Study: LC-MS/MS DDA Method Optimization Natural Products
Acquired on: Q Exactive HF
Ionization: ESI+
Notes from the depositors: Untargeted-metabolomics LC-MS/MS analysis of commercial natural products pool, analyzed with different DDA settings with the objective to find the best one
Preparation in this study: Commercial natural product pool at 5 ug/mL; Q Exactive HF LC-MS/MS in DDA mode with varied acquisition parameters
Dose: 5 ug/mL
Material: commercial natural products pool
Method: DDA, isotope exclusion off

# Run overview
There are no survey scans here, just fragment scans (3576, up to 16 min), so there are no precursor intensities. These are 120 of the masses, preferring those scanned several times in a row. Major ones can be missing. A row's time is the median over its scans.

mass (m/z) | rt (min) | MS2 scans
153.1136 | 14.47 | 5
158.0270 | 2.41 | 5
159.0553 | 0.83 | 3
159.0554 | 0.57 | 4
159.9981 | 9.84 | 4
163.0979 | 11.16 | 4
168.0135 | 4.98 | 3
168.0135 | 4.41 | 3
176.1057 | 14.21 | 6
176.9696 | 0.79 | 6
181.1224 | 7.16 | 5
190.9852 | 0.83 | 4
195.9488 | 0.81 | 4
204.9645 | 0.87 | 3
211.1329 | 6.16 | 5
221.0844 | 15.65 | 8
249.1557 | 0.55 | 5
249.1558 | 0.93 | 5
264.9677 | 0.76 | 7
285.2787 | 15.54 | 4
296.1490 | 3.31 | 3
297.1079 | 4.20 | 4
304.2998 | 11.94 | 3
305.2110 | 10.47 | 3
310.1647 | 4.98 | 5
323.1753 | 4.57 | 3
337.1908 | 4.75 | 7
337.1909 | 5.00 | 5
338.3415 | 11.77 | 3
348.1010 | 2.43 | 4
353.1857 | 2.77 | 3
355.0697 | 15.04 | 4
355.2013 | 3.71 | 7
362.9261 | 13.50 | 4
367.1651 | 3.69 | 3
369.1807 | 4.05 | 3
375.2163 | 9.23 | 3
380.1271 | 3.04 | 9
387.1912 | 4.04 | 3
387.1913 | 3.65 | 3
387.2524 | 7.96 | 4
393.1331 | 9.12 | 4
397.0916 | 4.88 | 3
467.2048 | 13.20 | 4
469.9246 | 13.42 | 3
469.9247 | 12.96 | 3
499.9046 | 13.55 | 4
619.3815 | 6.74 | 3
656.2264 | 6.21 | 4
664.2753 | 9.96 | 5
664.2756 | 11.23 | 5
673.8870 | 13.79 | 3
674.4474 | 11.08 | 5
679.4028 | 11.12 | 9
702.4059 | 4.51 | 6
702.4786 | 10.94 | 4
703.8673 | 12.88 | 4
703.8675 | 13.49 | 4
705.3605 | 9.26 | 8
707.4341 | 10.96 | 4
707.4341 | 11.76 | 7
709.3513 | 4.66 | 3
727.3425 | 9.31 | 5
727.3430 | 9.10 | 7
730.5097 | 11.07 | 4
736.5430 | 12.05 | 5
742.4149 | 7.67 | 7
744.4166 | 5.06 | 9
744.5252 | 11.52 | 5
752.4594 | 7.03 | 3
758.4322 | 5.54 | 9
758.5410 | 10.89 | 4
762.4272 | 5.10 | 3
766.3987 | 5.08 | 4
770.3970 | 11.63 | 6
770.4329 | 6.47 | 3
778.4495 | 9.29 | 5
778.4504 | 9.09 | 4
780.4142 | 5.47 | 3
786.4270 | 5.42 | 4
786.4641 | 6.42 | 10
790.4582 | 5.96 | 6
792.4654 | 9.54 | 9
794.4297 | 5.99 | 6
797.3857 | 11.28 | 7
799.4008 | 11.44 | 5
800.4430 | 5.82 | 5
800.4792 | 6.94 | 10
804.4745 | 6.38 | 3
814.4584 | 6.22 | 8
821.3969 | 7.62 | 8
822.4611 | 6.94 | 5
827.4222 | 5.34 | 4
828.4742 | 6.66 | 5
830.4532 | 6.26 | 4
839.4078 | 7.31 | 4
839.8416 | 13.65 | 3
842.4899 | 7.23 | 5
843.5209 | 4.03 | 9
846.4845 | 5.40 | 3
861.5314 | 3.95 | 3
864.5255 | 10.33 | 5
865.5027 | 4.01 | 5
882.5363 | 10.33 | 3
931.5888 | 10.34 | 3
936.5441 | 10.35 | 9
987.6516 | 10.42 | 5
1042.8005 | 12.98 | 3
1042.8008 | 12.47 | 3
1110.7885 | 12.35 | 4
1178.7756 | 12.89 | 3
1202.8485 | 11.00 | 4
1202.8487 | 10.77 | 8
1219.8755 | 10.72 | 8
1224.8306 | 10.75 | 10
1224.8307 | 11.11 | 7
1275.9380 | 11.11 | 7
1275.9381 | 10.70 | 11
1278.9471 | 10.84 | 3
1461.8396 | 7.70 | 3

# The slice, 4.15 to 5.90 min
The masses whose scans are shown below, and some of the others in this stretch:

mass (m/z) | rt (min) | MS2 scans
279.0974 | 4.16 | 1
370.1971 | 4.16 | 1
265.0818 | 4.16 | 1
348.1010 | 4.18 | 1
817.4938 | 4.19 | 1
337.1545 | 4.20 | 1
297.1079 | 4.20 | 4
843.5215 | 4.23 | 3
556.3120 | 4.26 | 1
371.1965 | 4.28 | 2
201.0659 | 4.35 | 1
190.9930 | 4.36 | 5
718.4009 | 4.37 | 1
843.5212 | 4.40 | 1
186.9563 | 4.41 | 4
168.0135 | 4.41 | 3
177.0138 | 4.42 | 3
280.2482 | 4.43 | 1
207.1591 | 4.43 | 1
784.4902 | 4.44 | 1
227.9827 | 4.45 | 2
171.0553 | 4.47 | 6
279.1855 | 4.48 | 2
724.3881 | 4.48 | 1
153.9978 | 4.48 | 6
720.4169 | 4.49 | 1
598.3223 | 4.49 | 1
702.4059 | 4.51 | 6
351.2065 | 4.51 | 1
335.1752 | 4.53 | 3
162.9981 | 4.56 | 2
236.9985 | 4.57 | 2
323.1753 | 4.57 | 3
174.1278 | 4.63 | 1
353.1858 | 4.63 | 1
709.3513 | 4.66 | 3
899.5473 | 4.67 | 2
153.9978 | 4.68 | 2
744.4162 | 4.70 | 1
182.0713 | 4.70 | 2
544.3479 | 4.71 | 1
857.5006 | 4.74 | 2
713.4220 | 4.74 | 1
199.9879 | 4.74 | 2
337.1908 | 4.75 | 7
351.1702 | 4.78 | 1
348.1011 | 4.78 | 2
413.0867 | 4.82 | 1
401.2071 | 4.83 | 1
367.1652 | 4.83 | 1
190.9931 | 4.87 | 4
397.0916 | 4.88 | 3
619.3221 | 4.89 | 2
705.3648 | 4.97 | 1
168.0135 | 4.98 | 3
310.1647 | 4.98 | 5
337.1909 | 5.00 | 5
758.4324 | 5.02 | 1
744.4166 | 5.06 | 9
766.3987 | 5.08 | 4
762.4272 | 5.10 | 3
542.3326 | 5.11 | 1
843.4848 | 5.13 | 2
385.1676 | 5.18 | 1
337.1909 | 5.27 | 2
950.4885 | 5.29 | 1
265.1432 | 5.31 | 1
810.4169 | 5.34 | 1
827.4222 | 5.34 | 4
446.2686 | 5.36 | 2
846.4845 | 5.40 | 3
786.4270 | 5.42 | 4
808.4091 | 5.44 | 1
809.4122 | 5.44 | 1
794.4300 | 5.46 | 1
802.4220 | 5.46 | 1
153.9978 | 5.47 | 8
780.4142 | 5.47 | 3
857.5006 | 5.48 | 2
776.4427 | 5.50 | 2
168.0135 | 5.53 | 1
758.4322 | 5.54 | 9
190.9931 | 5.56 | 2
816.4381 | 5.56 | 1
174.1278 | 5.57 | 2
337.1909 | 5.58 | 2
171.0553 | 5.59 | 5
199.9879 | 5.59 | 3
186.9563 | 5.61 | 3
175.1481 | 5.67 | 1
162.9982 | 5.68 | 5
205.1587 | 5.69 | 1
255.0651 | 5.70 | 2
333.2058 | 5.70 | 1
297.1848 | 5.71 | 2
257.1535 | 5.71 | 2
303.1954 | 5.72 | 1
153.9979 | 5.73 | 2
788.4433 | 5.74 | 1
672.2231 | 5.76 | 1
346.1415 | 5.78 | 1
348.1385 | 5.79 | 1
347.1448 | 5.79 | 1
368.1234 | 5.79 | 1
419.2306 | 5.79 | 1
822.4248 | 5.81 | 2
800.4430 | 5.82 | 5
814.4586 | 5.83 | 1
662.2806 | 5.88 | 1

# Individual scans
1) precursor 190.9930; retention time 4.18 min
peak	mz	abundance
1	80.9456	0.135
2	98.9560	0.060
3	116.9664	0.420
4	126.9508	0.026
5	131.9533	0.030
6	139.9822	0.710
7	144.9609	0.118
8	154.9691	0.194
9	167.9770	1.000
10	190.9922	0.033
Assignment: Likely inorganic or metal-containing ion.

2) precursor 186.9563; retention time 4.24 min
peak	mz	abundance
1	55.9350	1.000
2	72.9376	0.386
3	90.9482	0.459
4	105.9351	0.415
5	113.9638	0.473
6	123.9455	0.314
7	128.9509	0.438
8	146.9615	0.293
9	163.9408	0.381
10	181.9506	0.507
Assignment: Likely inorganic or metal-containing ion.

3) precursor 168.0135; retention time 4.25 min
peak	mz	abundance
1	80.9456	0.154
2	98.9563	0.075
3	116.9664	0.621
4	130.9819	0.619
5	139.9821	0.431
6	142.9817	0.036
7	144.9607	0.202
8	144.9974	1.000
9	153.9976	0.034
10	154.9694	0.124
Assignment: Likely inorganic or metal-containing ion.

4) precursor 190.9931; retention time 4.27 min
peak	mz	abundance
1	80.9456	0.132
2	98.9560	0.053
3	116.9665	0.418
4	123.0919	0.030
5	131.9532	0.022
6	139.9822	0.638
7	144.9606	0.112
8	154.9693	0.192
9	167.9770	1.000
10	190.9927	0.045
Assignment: Likely inorganic or metal-containing ion.

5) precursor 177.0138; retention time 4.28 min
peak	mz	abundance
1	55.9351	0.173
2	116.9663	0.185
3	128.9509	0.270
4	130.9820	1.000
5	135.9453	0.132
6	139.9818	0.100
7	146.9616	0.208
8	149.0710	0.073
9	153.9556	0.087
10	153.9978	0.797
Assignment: Likely inorganic or metal-containing ion.

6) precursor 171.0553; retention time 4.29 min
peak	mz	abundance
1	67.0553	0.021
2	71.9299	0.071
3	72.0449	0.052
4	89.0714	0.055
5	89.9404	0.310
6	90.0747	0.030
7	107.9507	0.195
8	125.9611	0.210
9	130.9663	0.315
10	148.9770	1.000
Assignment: Ion formula probably C10H7N2O+. Possibly formed in the source. Some main peaks are unassigned, so the spectrum may be mixed.

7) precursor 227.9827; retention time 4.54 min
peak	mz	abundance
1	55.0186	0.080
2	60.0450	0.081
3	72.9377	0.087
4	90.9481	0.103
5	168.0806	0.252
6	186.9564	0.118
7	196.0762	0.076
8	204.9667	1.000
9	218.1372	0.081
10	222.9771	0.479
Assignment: Likely inorganic or metal-containing ion.

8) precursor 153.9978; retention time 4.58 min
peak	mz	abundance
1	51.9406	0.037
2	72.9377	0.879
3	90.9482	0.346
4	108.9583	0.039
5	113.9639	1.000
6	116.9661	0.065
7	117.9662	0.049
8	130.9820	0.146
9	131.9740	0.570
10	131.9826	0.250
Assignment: Likely inorganic or metal-containing ion.

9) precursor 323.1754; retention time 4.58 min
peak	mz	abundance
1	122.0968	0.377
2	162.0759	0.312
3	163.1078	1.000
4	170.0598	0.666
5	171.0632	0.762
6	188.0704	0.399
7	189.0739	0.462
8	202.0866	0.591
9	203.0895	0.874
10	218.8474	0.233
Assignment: Ion formula probably C20H23N2O2+. This scan alone may not settle the call. Some main peaks are unassigned, so the spectrum may be mixed.

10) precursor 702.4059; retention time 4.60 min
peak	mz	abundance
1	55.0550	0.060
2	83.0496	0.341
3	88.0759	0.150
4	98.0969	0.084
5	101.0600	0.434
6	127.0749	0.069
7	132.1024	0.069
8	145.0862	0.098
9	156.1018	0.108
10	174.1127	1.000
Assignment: Likely Turimycin, COC1C(O)CC(=O)OC(C)CC=CC=CC(O)C(C)CC(CC=O)C1OC1OC(C)C(OC2CC(C)(O)C(O)C(C)O2)C(N(C)C)C1O (C35H59NO13, [M+H]+). Likely class: Organooxygen compounds.
Structure candidates for C35H59NO13 [M+H]+, most likely first:
- Turimycin, COC1C(O)CC(=O)OC(C)CC=CC=CC(O)C(C)CC(CC=O)C1OC1OC(C)C(OC2CC(C)(O)C(O)C(C)O2)C(N(C)C)C1O, p=0.78
- something else, p=0.22
Peak assignments:
- m/z 55.0550 C4H7+
- m/z 83.0496 C5H7O+
- m/z 88.0759 C4H10NO+
- m/z 98.0969 C6H12N+
- m/z 101.0600 C5H9O2+
- m/z 127.0749 C7H11O2+
- m/z 132.1024 C6H14NO2+
- m/z 145.0862 C7H13O3+ (piece *C1CC(C)(O)C(O)C(C)O1)
- m/z 156.1018 C8H14NO2+
- m/z 174.1127 C8H16NO3+

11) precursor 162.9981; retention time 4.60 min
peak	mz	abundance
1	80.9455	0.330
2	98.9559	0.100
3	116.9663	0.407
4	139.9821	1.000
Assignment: Likely inorganic or metal-containing ion.

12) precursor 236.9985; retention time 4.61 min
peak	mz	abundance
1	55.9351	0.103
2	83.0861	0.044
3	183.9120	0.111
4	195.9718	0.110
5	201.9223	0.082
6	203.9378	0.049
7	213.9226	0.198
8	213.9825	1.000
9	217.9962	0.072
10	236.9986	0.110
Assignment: Likely inorganic or metal-containing ion.

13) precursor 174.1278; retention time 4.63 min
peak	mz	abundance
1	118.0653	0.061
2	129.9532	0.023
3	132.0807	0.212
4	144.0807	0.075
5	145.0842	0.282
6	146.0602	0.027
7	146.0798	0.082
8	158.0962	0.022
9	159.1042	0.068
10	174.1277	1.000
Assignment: Likely 2,2,4-Trimethyl-1,2-dihydroquinoline, CC1=CC(C)(C)Nc2ccccc21 (C12H15N, [M+H]+).
Structure candidates for C12H15N [M+H]+, most likely first:
- 2,2,4-Trimethyl-1,2-dihydroquinoline, CC1=CC(C)(C)Nc2ccccc21, p=0.87
- something else, p=0.13
Peak assignments:
- m/z 118.0653 C8H8N+
- m/z 132.0807 C9H10N+
- m/z 144.0807 C10H10N+
- m/z 158.0962 C11H12N+
- m/z 159.1042 C11H13N+•
- m/z 174.1277 C12H16N+ precursor

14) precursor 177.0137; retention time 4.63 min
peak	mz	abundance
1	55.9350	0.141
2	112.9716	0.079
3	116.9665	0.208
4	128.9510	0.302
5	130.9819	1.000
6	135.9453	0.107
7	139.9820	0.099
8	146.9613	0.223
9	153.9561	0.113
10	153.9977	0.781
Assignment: Likely inorganic or metal-containing ion.

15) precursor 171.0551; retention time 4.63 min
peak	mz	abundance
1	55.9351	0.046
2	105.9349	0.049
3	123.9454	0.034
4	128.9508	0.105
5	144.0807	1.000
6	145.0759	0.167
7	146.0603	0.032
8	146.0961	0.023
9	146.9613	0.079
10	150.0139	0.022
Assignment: Ion formula probably C10H7N2O+. Possibly formed in the source. Some main peaks are unassigned, so the spectrum may be mixed.

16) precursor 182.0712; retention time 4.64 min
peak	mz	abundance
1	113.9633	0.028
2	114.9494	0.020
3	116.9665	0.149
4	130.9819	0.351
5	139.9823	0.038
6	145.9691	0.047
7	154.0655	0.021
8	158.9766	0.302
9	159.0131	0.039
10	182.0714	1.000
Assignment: Likely inorganic or metal-containing ion.

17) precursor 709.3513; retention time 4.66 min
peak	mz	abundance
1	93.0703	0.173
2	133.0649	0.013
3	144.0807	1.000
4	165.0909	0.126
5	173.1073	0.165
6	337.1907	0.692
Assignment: Fragments with one fitting formula: 173.1073 C11H13N2+, 144.0807 C10H10N+, 93.0703 C7H9+.

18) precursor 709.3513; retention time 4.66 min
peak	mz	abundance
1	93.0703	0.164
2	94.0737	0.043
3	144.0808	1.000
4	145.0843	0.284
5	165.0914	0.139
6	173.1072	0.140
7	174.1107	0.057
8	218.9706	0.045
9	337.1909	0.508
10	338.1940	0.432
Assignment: Fragments with one fitting formula: 173.1072 C11H13N2+, 165.0914 C10H13O2+, 144.0808 C10H10N+, 93.0703 C7H9+.

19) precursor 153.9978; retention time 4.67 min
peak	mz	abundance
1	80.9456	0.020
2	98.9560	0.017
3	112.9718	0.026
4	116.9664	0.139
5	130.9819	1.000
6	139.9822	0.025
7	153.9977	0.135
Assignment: Likely inorganic or metal-containing ion.

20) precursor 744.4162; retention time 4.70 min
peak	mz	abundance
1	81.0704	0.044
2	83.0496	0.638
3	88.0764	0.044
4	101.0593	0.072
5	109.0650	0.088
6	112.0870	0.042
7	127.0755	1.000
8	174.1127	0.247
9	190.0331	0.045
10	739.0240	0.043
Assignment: Tentatively COC1C(OC(C)=O)CC(=O)OC(C)CC=CC=CC(O)C(C)CC(CC=O)C1OC1OC(C)C(OC2CC(C)(O)C(O)C(C)O2)C(N(C)C)C1O or a related isomer (C37H61NO14, [M+H]+). Likely class: Organooxygen compounds.
Structure candidates for C37H61NO14 [M+H]+, most likely first:
- COC1C(OC(C)=O)CC(=O)OC(C)CC=CC=CC(O)C(C)CC(CC=O)C1OC1OC(C)C(OC2CC(C)(O)C(O)C(C)O2)C(N(C)C)C1O, p=0.12
- Leucomycin A9, COC1C(O)CC(=O)OC(C)CC=CC=CC(O)C(C)CC(CC=O)C1OC1OC(C)C(OC2CC(C)(O)C(OC(C)=O)C(C)O2)C(N(C)C)C1O, p=0.04
- something else, p=0.84
Peak assignments:
- m/z 81.0704 C6H9+
- m/z 83.0496 C5H7O+
- m/z 88.0764 C4H10NO+
- m/z 101.0593 C5H9O2+
- m/z 109.0650 C7H9O+
- m/z 127.0755 C7H11O2+
- m/z 174.1127 C8H16NO3+

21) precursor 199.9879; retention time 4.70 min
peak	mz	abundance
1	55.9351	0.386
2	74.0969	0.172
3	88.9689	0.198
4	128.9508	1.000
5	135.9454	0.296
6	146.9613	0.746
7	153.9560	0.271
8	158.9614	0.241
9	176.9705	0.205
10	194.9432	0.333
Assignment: Likely inorganic or metal-containing ion.

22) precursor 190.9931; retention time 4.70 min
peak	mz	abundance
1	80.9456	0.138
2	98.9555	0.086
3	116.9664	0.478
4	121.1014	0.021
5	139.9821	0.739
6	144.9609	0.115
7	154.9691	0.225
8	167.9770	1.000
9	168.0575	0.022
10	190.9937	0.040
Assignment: Likely inorganic or metal-containing ion.

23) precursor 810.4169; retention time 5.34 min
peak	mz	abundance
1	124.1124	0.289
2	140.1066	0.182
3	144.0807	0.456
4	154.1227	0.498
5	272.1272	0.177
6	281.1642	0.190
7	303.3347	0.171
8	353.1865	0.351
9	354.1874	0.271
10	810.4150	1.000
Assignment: Fragments with one fitting formula: 154.1227 C9H16NO+, 144.0807 C10H10N+, 124.1124 C8H14N+.

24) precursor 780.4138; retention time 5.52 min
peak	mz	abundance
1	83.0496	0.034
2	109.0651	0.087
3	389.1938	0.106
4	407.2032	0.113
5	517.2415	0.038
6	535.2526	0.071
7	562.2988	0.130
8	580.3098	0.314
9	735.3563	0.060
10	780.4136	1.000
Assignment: Likely Leucomycin A7, CCC(=O)OC1C(C)OC(OC2C(C)OC(OC3C(CC=O)CC(C)C(O)C=CC=CCC(C)OC(=O)CC(O)C3OC)C(O)C2N(C)C)CC1(C)O (C38H63NO14, [M+Na]+).
Structure candidates for C38H63NO14 [M+Na]+, most likely first:
- Leucomycin A7, CCC(=O)OC1C(C)OC(OC2C(C)OC(OC3C(CC=O)CC(C)C(O)C=CC=CCC(C)OC(=O)CC(O)C3OC)C(O)C2N(C)C)CC1(C)O, p=0.71
- something else, p=0.29
Peak assignments:
- m/z 83.0496 C5H7O+
- m/z 109.0651 C7H9O+
- m/z 389.1938 C20H30NaO6+
- m/z 407.2032 C20H32NaO7+
- m/z 517.2415 C26H38NaO9+
- m/z 562.2988 C28H45NNaO9+
- m/z 580.3098 C28H47NNaO10+
- m/z 735.3563 C36H56NaO14+
- m/z 780.4136 C38H63NNaO14+ precursor

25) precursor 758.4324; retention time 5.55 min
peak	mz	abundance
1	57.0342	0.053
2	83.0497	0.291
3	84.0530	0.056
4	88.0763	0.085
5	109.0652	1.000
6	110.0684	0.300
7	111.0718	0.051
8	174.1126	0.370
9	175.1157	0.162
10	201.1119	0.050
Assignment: Comes out with scan 24, and the two masses fit one molecule, C38H63NO14, as [M+Na]+ there and [M+H]+ here. Tentatively Leucomycin A7, CCC(=O)OC1C(C)OC(OC2C(C)OC(OC3C(CC=O)CC(C)C(O)C=CC=CCC(C)OC(=O)CC(O)C3OC)C(O)C2N(C)C)CC1(C)O (C38H63NO14, [M+H]+).
Structure candidates for C38H63NO14 [M+H]+, most likely first:
- Leucomycin A7, CCC(=O)OC1C(C)OC(OC2C(C)OC(OC3C(CC=O)CC(C)C(O)C=CC=CCC(C)OC(=O)CC(O)C3OC)C(O)C2N(C)C)CC1(C)O, p=0.66
- something else, p=0.34
Peak assignments:
- m/z 57.0342 C3H5O+
- m/z 83.0497 C5H7O+
- m/z 88.0763 C4H10NO+
- m/z 109.0652 C7H9O+
- m/z 174.1126 C8H16NO3+
- m/z 201.1119 C10H17O4+

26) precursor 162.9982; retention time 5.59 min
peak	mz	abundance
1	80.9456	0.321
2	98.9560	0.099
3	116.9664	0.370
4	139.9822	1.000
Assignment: Likely inorganic or metal-containing ion.

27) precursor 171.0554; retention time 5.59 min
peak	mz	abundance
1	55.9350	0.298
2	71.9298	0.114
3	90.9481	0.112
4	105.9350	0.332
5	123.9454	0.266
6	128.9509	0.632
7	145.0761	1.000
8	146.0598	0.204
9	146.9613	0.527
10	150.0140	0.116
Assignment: Ion formula probably C10H7N2O+. Possibly formed in the source. Some main peaks are unassigned, so the spectrum may be mixed.

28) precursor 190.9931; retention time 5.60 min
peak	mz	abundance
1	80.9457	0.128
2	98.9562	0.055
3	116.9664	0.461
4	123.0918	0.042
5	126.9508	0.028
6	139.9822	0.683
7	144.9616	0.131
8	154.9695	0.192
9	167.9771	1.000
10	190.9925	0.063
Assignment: Likely inorganic or metal-containing ion.

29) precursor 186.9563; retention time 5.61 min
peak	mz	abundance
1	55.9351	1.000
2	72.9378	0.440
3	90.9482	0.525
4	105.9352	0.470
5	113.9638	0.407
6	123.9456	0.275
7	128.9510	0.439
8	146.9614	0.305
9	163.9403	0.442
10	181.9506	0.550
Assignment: Likely inorganic or metal-containing ion.

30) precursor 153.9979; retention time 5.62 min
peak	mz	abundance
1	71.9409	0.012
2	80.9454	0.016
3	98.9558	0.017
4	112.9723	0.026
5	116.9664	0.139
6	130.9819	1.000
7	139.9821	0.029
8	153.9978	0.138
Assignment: Likely inorganic or metal-containing ion.

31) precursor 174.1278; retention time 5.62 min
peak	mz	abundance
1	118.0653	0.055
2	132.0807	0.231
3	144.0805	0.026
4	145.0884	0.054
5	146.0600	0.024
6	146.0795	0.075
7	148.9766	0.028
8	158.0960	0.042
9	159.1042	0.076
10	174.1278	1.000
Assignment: Likely 2,2,4-Trimethyl-1,2-dihydroquinoline, CC1=CC(C)(C)Nc2ccccc21 (C12H15N, [M+H]+).
Structure candidates for C12H15N [M+H]+, most likely first:
- 2,2,4-Trimethyl-1,2-dihydroquinoline, CC1=CC(C)(C)Nc2ccccc21, p=0.89
- something else, p=0.11
Peak assignments:
- m/z 118.0653 C8H8N+
- m/z 132.0807 C9H10N+
- m/z 144.0805 C10H10N+
- m/z 145.0884 C10H11N+•
- m/z 158.0960 C11H12N+
- m/z 159.1042 C11H13N+•
- m/z 174.1278 C12H16N+ precursor

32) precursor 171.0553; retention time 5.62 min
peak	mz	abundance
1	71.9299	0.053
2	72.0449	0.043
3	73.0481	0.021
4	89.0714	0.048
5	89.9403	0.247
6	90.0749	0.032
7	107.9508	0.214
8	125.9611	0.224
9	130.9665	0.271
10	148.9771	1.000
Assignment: Ion formula probably C10H7N2O+. Possibly formed in the source. Some main peaks are unassigned, so the spectrum may be mixed.

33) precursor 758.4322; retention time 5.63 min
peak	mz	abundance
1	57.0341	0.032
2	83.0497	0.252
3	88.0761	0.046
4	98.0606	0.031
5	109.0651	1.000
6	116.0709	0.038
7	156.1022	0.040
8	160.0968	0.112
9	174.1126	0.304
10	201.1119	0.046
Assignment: Comes out with scan 24, and the two masses fit one molecule, C38H63NO14, as [M+Na]+ there and [M+H]+ here. Tentatively Leucomycin A7, CCC(=O)OC1C(C)OC(OC2C(C)OC(OC3C(CC=O)CC(C)C(O)C=CC=CCC(C)OC(=O)CC(O)C3OC)C(O)C2N(C)C)CC1(C)O (C38H63NO14, [M+H]+).
Structure candidates for C38H63NO14 [M+H]+, most likely first:
- Leucomycin A7, CCC(=O)OC1C(C)OC(OC2C(C)OC(OC3C(CC=O)CC(C)C(O)C=CC=CCC(C)OC(=O)CC(O)C3OC)C(O)C2N(C)C)CC1(C)O, p=0.68
- something else, p=0.32
Peak assignments:
- m/z 83.0497 C5H7O+
- m/z 88.0761 C4H10NO+
- m/z 109.0651 C7H9O+
- m/z 160.0968 C7H14NO3+
- m/z 174.1126 C8H16NO3+
- m/z 201.1119 C10H17O4+

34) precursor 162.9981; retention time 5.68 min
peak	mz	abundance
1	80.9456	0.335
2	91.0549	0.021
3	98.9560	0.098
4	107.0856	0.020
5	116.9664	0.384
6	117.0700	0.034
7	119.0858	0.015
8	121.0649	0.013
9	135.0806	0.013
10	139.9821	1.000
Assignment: Likely inorganic or metal-containing ion.

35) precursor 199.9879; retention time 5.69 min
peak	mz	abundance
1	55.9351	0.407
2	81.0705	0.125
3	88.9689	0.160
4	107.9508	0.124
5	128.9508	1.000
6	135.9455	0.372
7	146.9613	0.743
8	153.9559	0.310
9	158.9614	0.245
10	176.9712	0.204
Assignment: Likely inorganic or metal-containing ion.

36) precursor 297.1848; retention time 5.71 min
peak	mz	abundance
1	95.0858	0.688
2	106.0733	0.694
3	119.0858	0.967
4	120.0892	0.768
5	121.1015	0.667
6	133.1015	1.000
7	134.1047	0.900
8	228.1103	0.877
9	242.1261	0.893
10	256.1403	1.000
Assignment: The ion is C20H25O2+. This scan alone may not settle the call. Some main peaks are unassigned, so the spectrum may be mixed.

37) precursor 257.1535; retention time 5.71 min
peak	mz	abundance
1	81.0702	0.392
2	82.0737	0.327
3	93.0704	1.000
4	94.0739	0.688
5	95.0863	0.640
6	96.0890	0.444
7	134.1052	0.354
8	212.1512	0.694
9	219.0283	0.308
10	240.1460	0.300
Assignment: The ion is C17H21O2+. This scan alone may not settle the call. Some main peaks are unassigned, so the spectrum may be mixed.

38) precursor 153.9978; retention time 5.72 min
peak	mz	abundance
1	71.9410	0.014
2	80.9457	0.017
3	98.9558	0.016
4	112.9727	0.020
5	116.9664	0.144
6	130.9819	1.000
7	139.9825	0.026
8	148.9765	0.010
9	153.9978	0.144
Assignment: Likely inorganic or metal-containing ion.

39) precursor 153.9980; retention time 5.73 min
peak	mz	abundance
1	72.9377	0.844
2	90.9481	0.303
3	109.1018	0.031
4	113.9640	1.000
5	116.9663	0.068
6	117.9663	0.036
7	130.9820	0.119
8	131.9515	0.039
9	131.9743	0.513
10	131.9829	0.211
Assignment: Likely inorganic or metal-containing ion.

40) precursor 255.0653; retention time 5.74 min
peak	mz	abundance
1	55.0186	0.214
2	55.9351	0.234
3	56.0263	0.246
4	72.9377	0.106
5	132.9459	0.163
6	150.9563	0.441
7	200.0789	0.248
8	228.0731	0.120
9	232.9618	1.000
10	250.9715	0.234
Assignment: Probably not a sample metabolite as such: iron adduct ion, FeC9H20O3Na+.

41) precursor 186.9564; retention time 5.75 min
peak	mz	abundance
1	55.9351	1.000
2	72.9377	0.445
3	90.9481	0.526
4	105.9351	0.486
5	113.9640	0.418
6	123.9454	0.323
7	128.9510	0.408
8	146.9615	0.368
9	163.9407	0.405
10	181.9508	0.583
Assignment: Likely inorganic or metal-containing ion.

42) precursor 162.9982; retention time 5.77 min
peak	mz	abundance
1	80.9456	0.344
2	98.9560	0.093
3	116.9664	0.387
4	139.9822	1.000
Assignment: Likely inorganic or metal-containing ion.

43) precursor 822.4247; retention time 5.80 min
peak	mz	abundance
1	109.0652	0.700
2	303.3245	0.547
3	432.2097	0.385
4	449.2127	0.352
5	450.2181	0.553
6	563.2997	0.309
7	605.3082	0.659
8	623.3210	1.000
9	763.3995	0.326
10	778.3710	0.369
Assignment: The ion is C40H65NNaO15+. This scan alone may not settle the call.

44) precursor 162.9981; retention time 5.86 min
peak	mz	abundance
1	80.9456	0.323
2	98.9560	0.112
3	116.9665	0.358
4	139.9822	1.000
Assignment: Likely inorganic or metal-containing ion.

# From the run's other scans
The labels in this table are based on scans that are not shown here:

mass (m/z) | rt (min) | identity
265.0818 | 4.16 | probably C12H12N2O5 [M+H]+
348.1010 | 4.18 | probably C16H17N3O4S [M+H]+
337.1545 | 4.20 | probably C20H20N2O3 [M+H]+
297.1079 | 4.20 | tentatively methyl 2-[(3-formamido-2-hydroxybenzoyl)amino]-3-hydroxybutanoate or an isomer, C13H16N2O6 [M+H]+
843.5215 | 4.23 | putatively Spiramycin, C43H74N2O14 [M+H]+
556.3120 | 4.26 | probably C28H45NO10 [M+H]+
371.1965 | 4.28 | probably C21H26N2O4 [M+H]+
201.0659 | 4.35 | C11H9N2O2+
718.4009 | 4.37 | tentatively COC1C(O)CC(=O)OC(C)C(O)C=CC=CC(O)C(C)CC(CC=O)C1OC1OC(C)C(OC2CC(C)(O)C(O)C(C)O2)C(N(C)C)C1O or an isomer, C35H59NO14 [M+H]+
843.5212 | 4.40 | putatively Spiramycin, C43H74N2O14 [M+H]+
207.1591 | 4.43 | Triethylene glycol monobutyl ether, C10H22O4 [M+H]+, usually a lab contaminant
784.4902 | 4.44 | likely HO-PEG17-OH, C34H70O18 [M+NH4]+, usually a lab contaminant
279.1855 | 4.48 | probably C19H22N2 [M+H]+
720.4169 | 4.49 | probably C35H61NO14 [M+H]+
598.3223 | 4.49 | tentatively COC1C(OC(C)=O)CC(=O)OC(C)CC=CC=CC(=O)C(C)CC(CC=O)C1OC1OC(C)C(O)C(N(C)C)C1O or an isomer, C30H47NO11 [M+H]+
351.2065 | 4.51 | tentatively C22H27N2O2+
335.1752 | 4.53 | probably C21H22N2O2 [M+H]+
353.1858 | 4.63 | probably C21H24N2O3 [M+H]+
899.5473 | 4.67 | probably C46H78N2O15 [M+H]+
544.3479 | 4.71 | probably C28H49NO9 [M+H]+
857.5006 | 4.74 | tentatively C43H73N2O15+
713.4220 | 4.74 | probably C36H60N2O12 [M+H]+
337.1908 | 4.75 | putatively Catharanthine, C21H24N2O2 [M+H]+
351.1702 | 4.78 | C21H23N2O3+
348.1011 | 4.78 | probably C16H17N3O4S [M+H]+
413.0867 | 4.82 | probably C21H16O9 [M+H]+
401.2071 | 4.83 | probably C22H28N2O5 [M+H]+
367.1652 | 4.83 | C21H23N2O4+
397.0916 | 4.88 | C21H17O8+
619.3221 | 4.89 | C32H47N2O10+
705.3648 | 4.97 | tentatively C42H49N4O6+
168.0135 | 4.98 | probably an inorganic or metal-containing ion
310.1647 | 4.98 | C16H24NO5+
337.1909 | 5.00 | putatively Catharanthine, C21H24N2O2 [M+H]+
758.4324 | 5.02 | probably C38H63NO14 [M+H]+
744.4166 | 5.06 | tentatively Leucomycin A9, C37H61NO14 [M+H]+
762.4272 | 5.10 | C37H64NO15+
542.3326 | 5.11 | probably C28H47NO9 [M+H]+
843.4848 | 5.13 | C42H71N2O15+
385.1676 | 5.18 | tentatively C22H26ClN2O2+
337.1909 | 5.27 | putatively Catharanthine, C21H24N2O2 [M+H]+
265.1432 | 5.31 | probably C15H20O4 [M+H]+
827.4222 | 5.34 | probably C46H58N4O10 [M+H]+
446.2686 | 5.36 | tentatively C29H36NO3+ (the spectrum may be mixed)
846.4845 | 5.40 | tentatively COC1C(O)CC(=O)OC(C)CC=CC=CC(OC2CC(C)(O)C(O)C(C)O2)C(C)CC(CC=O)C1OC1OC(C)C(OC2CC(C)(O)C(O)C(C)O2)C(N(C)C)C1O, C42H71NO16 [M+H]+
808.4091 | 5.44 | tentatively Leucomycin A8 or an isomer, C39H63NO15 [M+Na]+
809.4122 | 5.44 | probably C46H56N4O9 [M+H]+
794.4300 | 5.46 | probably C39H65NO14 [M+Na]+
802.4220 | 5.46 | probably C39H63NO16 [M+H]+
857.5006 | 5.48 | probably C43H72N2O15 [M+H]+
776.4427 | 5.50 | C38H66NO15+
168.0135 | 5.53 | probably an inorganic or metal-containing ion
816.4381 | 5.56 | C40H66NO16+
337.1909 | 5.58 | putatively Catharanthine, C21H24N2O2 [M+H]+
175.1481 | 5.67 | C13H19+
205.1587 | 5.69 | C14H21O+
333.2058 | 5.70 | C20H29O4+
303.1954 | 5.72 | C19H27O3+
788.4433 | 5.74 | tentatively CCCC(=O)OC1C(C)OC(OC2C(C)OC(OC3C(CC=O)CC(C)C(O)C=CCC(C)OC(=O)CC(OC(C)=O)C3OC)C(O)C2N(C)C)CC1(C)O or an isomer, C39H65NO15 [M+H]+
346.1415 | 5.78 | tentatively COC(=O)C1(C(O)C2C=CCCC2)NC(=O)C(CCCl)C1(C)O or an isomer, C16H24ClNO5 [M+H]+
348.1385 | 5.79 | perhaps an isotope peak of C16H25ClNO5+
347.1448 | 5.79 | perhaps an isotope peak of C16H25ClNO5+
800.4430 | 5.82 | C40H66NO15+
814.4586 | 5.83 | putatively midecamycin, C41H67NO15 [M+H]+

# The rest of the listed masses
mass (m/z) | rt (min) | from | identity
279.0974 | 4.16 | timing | probably [M+H-H2O]+ of the molecule that gives 297.1079 (C13H16N2O6)
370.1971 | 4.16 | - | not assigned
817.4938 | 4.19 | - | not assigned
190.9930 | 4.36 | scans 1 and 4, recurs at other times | probably an inorganic or metal-containing ion (perhaps background, or a peak's tail)
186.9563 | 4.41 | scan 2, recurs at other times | probably an inorganic or metal-containing ion (perhaps background, or a peak's tail)
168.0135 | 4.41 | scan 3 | probably an inorganic or metal-containing ion
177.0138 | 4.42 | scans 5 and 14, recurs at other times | probably an inorganic or metal-containing ion (perhaps background, or a peak's tail)
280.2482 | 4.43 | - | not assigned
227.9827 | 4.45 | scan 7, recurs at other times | probably an inorganic or metal-containing ion (perhaps background, or a peak's tail)
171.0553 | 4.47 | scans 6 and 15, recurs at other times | tentatively C10H7N2O+ (the spectrum may be mixed) (perhaps background, or a peak's tail)
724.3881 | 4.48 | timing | probably [M+Na]+ of the molecule that gives 702.4059 (likely Turimycin)
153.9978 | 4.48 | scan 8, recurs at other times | probably an inorganic or metal-containing ion (perhaps background, or a peak's tail)
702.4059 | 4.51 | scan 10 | likely Turimycin, C35H59NO13 [M+H]+
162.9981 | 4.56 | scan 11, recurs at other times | probably an inorganic or metal-containing ion (perhaps background, or a peak's tail)
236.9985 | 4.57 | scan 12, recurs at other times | probably an inorganic or metal-containing ion (perhaps background, or a peak's tail)
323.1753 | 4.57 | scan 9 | tentatively C20H23N2O2+ (the spectrum may be mixed)
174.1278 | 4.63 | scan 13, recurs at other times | likely 2,2,4-Trimethyl-1,2-dihydroquinoline, C12H15N [M+H]+, usually a lab contaminant (perhaps background, or a peak's tail)
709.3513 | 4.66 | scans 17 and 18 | not assigned
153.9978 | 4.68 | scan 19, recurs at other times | probably an inorganic or metal-containing ion (perhaps background, or a peak's tail)
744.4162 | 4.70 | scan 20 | tentatively COC1C(OC(C)=O)CC(=O)OC(C)CC=CC=CC(O)C(C)CC(CC=O)C1OC1OC(C)C(OC2CC(C)(O)C(O)C(C)O2)C(N(C)C)C1O or an isomer, C37H61NO14 [M+H]+
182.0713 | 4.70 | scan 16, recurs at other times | probably an inorganic or metal-containing ion (perhaps background, or a peak's tail)
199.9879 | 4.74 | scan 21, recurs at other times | probably an inorganic or metal-containing ion (perhaps background, or a peak's tail)
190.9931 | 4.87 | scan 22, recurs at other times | probably an inorganic or metal-containing ion (perhaps background, or a peak's tail)
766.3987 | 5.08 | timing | probably [M+Na]+ of the molecule that gives 744.4166 (tentatively Leucomycin A9)
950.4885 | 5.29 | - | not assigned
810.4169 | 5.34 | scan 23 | not assigned
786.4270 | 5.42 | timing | probably [M+H]+ of the molecule that gives 808.4091 (tentatively Leucomycin A8 or an isomer)
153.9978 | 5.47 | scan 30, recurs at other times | probably an inorganic or metal-containing ion (perhaps background, or a peak's tail)
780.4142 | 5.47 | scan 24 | likely Leucomycin A7, C38H63NO14 [M+Na]+
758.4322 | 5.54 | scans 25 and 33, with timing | probably [M+H]+ of the molecule that gives 780.4142 (likely Leucomycin A7)
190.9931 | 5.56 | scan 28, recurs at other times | probably an inorganic or metal-containing ion (perhaps background, or a peak's tail)
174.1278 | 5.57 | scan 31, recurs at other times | likely 2,2,4-Trimethyl-1,2-dihydroquinoline, C12H15N [M+H]+, usually a lab contaminant (perhaps background, or a peak's tail)
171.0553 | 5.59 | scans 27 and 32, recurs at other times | tentatively C10H7N2O+ (the spectrum may be mixed) (perhaps background, or a peak's tail)
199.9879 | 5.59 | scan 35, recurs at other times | probably an inorganic or metal-containing ion (perhaps background, or a peak's tail)
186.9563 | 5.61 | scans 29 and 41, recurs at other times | probably an inorganic or metal-containing ion (perhaps background, or a peak's tail)
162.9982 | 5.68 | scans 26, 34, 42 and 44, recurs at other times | probably an inorganic or metal-containing ion (perhaps background, or a peak's tail)
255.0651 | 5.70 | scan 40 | probably an iron adduct ion
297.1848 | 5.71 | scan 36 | probably C20H25O2+ (the spectrum may be mixed)
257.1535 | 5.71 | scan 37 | probably C17H21O2+ (the spectrum may be mixed)
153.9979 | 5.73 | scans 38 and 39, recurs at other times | probably an inorganic or metal-containing ion (perhaps background, or a peak's tail)
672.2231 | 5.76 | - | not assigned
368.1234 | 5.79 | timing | probably [M+Na]+ of the molecule that gives 346.1415 (tentatively COC(=O)C1(C(O)C2C=CCCC2)NC(=O)C(CCCl)C1(C)O or an isomer)
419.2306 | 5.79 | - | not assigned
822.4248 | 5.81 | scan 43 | probably C40H65NNaO15+
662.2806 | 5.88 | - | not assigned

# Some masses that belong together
- At 4.20 min, 2 masses probably come from one molecule, tentatively methyl 2-[(3-formamido-2-hydroxybenzoyl)amino]-3-hydroxybutanoate or an isomer (C13H16N2O6): 297.1079 [M+H]+ and 279.0974 [M+H-H2O]+.
- At 4.51 min, 2 masses probably come from one molecule, likely Turimycin (C35H59NO13): 702.4059 [M+H]+ and 724.3881 [M+Na]+.
- At 5.06 min, 2 masses probably come from one molecule, tentatively Leucomycin A9 (C37H61NO14): 744.4166 [M+H]+ and 766.3987 [M+Na]+.
- At 5.44 min, 2 masses probably come from one molecule, tentatively Leucomycin A8 or an isomer (C39H63NO15): 808.4091 [M+Na]+ and 786.4270 [M+H]+.
- At 5.47 min, 2 masses probably come from one molecule, likely Leucomycin A7 (C38H63NO14): 780.4142 [M+Na]+ and 758.4322 [M+H]+.
- At 5.78 min, 2 masses probably come from one molecule, tentatively COC(=O)C1(C(O)C2C=CCCC2)NC(=O)C(CCCl)C1(C)O or an isomer (C16H24ClNO5): 346.1415 [M+H]+ and 368.1234 [M+Na]+.